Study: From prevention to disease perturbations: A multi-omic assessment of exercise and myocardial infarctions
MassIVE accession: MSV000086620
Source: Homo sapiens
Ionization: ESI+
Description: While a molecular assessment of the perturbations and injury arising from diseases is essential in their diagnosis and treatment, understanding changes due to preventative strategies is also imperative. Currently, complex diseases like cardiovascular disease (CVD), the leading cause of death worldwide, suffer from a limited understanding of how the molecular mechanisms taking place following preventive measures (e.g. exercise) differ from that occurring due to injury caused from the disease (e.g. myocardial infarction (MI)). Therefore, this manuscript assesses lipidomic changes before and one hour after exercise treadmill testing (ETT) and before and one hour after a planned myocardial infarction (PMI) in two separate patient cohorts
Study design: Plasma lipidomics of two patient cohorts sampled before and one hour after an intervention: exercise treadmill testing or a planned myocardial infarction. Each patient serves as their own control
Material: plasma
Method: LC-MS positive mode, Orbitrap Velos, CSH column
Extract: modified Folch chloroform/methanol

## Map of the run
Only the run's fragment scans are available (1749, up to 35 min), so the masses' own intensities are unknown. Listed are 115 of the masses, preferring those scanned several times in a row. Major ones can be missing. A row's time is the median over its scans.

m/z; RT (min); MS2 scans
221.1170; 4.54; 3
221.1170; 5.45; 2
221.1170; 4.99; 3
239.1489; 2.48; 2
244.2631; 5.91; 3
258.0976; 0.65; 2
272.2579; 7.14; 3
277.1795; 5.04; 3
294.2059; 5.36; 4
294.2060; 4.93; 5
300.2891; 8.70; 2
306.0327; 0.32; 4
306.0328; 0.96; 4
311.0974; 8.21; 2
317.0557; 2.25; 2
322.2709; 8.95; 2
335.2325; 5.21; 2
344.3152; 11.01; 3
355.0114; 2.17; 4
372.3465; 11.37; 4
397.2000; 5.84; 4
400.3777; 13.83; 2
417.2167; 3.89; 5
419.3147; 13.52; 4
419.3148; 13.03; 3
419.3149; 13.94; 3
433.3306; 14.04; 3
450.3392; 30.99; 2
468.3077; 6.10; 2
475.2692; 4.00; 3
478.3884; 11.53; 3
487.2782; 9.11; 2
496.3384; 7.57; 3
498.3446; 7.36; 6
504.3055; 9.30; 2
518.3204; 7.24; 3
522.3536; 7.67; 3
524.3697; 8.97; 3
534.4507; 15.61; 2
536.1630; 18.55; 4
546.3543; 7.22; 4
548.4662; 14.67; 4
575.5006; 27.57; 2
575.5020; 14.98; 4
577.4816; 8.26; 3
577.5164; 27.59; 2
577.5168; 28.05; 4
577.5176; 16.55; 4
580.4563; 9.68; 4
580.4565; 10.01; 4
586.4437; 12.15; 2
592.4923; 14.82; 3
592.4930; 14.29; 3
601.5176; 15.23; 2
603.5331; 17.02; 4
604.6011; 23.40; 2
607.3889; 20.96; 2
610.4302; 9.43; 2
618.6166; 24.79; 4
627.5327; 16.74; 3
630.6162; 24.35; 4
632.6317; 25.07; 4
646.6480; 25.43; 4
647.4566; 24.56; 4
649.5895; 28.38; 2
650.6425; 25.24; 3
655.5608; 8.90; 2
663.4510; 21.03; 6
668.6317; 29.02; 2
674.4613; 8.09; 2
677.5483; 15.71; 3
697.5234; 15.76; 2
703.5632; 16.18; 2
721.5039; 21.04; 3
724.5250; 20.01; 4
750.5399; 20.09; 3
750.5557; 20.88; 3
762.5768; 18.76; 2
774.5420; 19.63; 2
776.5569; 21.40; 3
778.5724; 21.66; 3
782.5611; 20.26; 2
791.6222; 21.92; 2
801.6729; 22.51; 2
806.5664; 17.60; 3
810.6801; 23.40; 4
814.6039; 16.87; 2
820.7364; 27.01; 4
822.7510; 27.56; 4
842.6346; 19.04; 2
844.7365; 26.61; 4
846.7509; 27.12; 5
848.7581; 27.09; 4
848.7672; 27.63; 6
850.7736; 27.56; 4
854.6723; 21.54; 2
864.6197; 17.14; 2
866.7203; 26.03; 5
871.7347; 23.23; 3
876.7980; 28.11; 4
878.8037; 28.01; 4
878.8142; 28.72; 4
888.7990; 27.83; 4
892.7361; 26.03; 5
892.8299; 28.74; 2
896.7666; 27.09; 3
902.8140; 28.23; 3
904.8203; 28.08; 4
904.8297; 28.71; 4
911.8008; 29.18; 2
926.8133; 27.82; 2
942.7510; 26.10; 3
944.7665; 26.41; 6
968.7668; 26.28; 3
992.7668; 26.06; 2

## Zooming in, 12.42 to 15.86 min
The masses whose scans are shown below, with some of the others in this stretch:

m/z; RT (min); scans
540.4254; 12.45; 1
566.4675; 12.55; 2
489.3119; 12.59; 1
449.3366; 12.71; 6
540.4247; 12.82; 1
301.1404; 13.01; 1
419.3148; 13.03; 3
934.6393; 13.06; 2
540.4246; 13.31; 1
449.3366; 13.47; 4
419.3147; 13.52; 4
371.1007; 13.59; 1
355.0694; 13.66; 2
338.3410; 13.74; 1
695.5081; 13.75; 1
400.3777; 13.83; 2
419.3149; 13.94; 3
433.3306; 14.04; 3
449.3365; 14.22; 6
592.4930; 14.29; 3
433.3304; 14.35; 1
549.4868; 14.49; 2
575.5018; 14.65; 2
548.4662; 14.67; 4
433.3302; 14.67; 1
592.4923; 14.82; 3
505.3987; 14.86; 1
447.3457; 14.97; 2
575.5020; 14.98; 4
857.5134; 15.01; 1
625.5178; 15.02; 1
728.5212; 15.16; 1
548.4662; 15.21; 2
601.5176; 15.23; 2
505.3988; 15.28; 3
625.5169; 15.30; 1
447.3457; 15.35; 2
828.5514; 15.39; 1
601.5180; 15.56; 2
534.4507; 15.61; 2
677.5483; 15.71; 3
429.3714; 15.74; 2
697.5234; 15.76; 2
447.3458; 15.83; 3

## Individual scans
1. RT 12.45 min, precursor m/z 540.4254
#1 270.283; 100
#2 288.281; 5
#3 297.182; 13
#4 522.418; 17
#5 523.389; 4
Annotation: Best ion formula, uncertain: C31H58NO6+. A better scan would help confirm this.

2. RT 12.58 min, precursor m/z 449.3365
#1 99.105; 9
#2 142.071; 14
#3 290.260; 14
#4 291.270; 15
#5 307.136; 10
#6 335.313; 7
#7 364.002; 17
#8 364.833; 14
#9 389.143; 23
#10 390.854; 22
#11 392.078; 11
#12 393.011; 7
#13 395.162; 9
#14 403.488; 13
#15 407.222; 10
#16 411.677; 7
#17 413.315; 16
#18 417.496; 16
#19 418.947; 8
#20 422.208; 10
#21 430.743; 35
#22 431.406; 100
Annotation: Best ion formula, uncertain: C26H45N2O4+. A better scan would help confirm this. Much of the strong signal is not assigned to this ion.

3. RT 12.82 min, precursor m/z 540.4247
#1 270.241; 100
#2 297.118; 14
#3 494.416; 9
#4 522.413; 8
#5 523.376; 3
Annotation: Composition C31H58NO6+; not identified further. A better scan would help confirm this.

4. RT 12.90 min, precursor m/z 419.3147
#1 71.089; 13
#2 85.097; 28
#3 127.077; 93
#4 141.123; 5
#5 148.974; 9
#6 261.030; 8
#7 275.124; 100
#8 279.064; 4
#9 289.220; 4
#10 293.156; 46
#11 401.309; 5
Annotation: Best ion formula, uncertain: C26H43O4+. A better scan would help confirm this. Much of the strong signal is not assigned to this ion.

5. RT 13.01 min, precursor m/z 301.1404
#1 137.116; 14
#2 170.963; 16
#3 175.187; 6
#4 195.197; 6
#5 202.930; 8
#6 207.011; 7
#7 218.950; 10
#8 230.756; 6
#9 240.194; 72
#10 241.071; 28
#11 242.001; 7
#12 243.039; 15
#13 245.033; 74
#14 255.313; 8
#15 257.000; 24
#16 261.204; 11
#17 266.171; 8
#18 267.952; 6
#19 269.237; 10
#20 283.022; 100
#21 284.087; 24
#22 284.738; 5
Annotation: Best ion formula, uncertain: C16H22NaO4+. A better scan would help confirm this.

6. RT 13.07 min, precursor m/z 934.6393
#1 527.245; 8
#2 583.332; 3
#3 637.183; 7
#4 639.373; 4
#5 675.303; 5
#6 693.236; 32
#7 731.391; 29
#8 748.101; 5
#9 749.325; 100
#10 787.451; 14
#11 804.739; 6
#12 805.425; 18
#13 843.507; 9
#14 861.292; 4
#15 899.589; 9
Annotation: Best ion formula, uncertain: C56H88NO10+. A better scan would help confirm this. Much of the strong signal is not assigned to this ion.

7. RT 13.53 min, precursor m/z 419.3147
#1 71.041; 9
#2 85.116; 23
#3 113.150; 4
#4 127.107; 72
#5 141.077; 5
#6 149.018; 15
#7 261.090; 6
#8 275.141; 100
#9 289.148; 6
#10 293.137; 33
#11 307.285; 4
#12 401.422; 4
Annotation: Composition C26H43O4+; not identified further. A better scan would help confirm this. Much of the strong signal is not assigned to this ion.

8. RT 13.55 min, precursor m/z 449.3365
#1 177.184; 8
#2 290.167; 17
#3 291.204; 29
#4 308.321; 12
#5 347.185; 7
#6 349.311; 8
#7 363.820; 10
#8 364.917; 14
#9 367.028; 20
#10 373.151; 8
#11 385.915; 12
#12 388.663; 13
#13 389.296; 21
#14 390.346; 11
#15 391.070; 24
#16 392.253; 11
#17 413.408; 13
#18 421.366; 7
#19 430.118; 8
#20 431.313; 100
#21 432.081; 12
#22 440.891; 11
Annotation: Best ion formula, uncertain: C26H45N2O4+. A better scan would help confirm this. Much of the strong signal is not assigned to this ion.

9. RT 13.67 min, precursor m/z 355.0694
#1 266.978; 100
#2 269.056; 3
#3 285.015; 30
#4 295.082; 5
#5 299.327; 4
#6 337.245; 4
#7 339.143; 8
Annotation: Reads as siloxane background ion. A better scan would help confirm this.

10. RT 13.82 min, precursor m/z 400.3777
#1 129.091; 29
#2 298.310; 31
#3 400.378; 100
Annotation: Best ion formula, uncertain: C24H50NO3+.
Annotated peaks: 129.091 C7H13O2+ | 298.310 C19H40NO+ | 400.378 precursor

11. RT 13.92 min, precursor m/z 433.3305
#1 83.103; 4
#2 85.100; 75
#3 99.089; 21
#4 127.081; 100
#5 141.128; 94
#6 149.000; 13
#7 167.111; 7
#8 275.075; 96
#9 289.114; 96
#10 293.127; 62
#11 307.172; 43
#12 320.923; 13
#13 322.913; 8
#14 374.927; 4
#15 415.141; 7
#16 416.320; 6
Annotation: Best ion formula, uncertain: C27H45O4+. A better scan would help confirm this. Much of the strong signal is not assigned to this ion.

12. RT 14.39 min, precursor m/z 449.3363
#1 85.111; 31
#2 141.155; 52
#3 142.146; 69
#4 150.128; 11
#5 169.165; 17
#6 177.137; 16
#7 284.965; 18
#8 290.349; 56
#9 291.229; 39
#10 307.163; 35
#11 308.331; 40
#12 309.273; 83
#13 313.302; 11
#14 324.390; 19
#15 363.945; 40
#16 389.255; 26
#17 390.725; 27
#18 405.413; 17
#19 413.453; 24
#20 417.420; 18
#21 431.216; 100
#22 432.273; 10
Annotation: Best ion formula, uncertain: C26H45N2O4+. A better scan would help confirm this.

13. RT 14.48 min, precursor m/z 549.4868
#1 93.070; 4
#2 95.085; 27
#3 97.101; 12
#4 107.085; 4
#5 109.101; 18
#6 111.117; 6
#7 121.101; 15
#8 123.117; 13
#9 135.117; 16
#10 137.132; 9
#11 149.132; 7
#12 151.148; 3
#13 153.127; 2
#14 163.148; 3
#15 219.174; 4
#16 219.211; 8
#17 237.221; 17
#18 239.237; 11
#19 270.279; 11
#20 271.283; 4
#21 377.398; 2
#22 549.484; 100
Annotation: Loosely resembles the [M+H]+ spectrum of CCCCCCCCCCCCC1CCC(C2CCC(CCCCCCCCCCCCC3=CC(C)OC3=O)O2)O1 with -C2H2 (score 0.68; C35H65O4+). Formula candidates: C35H65O4+, score 0.87. If C35H65O4+: peaks explained: 239.237 C16H31O+, 237.221 C16H29O+, 219.211 C16H27+, 219.174 C15H23O+, 163.148 C12H19+, 153.127 C10H17O+, 151.148 C11H19+, 149.132 C11H17+, 137.132 C10H17+, 135.117 C10H15+, 123.117 C9H15+, 121.101 C9H13+, 111.117 C8H15+, 109.101 C8H13+, 107.085 C8H11+, 97.101 C7H13+, 95.085 C7H11+, 93.070 C7H9+.

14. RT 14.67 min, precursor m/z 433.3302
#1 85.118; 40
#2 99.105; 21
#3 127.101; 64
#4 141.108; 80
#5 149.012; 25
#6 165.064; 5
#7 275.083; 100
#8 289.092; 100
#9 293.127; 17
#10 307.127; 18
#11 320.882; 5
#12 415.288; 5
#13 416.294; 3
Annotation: Best ion formula, uncertain: C27H45O4+. A better scan would help confirm this. Much of the strong signal is not assigned to this ion.

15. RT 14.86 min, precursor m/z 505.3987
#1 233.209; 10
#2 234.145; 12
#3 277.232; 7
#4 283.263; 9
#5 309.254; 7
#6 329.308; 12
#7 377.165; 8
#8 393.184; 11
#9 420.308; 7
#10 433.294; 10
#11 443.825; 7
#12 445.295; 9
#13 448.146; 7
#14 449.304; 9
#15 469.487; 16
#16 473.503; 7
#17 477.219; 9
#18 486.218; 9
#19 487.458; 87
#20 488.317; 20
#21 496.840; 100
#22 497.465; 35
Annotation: Best ion formula, uncertain: C30H53N2O4+. A better scan would help confirm this. Much of the strong signal is not assigned to this ion.

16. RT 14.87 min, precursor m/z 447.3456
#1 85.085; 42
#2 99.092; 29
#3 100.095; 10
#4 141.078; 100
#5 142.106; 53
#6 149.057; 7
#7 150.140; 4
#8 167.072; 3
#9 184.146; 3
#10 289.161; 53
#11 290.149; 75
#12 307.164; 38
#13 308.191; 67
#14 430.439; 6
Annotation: Best ion formula, uncertain: C28H47O4+. A better scan would help confirm this. Much of the strong signal is not assigned to this ion.

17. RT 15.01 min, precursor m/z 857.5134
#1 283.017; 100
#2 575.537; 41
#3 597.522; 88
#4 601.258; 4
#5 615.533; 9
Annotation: Best ion formula, uncertain: C43H79NaO13P+.

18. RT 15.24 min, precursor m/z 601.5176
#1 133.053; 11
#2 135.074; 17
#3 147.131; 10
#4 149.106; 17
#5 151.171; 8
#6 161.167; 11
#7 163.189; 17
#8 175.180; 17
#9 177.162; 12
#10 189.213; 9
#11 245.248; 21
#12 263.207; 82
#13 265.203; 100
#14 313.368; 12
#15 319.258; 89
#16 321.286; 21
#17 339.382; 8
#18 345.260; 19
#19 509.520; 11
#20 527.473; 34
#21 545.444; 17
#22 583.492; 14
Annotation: Best ion formula, uncertain: C39H69O4+. A better scan would help confirm this. Much of the strong signal is not assigned to this ion.

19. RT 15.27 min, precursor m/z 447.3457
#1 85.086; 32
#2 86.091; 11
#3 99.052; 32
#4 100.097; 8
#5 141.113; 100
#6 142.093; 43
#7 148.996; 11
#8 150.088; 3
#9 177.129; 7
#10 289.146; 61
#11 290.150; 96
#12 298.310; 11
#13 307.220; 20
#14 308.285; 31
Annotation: Best ion formula, uncertain: C28H47O4+. A better scan would help confirm this. Much of the strong signal is not assigned to this ion.

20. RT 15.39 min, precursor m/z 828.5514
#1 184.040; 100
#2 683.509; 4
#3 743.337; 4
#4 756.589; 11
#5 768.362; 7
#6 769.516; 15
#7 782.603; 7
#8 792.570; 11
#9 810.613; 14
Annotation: Probably PC 40:9, C48H78NO8P, as [M+H]+.
Annotated peaks: 184.040 C11H6NO2+ | 769.516 C46H74O7P+ (loss of C2H5NO)

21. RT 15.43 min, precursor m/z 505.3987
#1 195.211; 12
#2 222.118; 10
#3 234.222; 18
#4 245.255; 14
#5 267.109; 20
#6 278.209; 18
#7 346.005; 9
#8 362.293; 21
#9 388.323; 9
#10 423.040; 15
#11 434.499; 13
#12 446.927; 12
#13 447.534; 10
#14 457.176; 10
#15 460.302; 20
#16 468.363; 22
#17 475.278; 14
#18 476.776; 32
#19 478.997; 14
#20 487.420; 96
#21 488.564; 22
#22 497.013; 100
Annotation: Reads as siloxane background ion. A better scan would help confirm this.

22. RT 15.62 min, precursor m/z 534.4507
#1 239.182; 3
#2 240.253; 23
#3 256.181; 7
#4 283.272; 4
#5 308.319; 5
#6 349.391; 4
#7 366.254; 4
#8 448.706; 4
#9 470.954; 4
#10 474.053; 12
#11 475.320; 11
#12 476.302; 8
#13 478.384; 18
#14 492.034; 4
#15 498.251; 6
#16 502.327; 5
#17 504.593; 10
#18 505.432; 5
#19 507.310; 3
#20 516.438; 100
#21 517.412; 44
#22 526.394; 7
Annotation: Best ion formula, uncertain: C33H60NO4+. A better scan would help confirm this.

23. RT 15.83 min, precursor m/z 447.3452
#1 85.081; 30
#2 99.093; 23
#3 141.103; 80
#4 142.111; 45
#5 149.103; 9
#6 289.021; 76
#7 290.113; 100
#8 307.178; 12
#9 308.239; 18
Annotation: Best ion formula, uncertain: C28H47O4+. A better scan would help confirm this. Much of the strong signal is not assigned to this ion.

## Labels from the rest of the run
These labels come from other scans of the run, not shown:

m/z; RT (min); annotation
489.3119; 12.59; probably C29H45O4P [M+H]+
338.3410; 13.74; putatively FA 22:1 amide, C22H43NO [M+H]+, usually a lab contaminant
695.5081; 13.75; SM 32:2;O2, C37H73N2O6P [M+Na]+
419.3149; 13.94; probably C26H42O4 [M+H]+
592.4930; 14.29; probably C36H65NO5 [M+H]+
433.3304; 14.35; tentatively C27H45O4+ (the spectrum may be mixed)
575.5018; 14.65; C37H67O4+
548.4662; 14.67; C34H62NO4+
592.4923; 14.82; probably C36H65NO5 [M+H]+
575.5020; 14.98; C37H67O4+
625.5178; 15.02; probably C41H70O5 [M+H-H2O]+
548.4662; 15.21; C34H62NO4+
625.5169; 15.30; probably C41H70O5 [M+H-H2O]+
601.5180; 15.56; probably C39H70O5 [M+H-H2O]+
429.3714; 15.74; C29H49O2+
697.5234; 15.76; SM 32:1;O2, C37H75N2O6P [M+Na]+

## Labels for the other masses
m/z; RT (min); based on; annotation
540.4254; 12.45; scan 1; tentatively C31H58NO6+
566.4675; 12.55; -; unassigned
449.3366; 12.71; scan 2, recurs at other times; tentatively C26H45N2O4+ (the spectrum may be mixed) (perhaps background, or a peak's tail)
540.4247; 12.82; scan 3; probably C31H58NO6+
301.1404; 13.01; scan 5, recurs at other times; tentatively C16H22NaO4+ (perhaps background, or a peak's tail)
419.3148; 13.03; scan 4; tentatively C26H43O4+ (the spectrum may be mixed)
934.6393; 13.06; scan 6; tentatively C56H88NO10+ (the spectrum may be mixed)
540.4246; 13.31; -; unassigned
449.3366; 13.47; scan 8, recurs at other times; tentatively C26H45N2O4+ (the spectrum may be mixed) (perhaps background, or a peak's tail)
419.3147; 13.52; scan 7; probably C26H43O4+ (the spectrum may be mixed)
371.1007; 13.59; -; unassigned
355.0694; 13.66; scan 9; probably a siloxane background ion
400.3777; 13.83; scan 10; tentatively C24H50NO3+
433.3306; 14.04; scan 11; tentatively C27H45O4+ (the spectrum may be mixed)
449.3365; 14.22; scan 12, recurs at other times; tentatively C26H45N2O4+ (perhaps background, or a peak's tail)
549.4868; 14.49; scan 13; unassigned
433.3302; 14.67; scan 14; tentatively C27H45O4+ (the spectrum may be mixed)
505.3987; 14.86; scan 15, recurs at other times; tentatively C30H53N2O4+ (the spectrum may be mixed) (perhaps background, or a peak's tail)
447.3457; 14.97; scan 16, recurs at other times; tentatively C28H47O4+ (the spectrum may be mixed) (perhaps background, or a peak's tail)
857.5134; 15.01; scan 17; tentatively C43H79NaO13P+
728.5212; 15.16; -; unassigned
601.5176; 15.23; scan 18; tentatively C39H69O4+ (the spectrum may be mixed)
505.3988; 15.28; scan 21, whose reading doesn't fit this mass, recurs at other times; unassigned (perhaps background, or a peak's tail)
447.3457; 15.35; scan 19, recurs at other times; tentatively C28H47O4+ (the spectrum may be mixed) (perhaps background, or a peak's tail)
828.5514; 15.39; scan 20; likely PC 40:9, C48H78NO8P [M+H]+
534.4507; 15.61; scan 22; tentatively C33H60NO4+
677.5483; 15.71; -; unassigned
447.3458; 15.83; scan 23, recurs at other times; tentatively C28H47O4+ (the spectrum may be mixed) (perhaps background, or a peak's tail)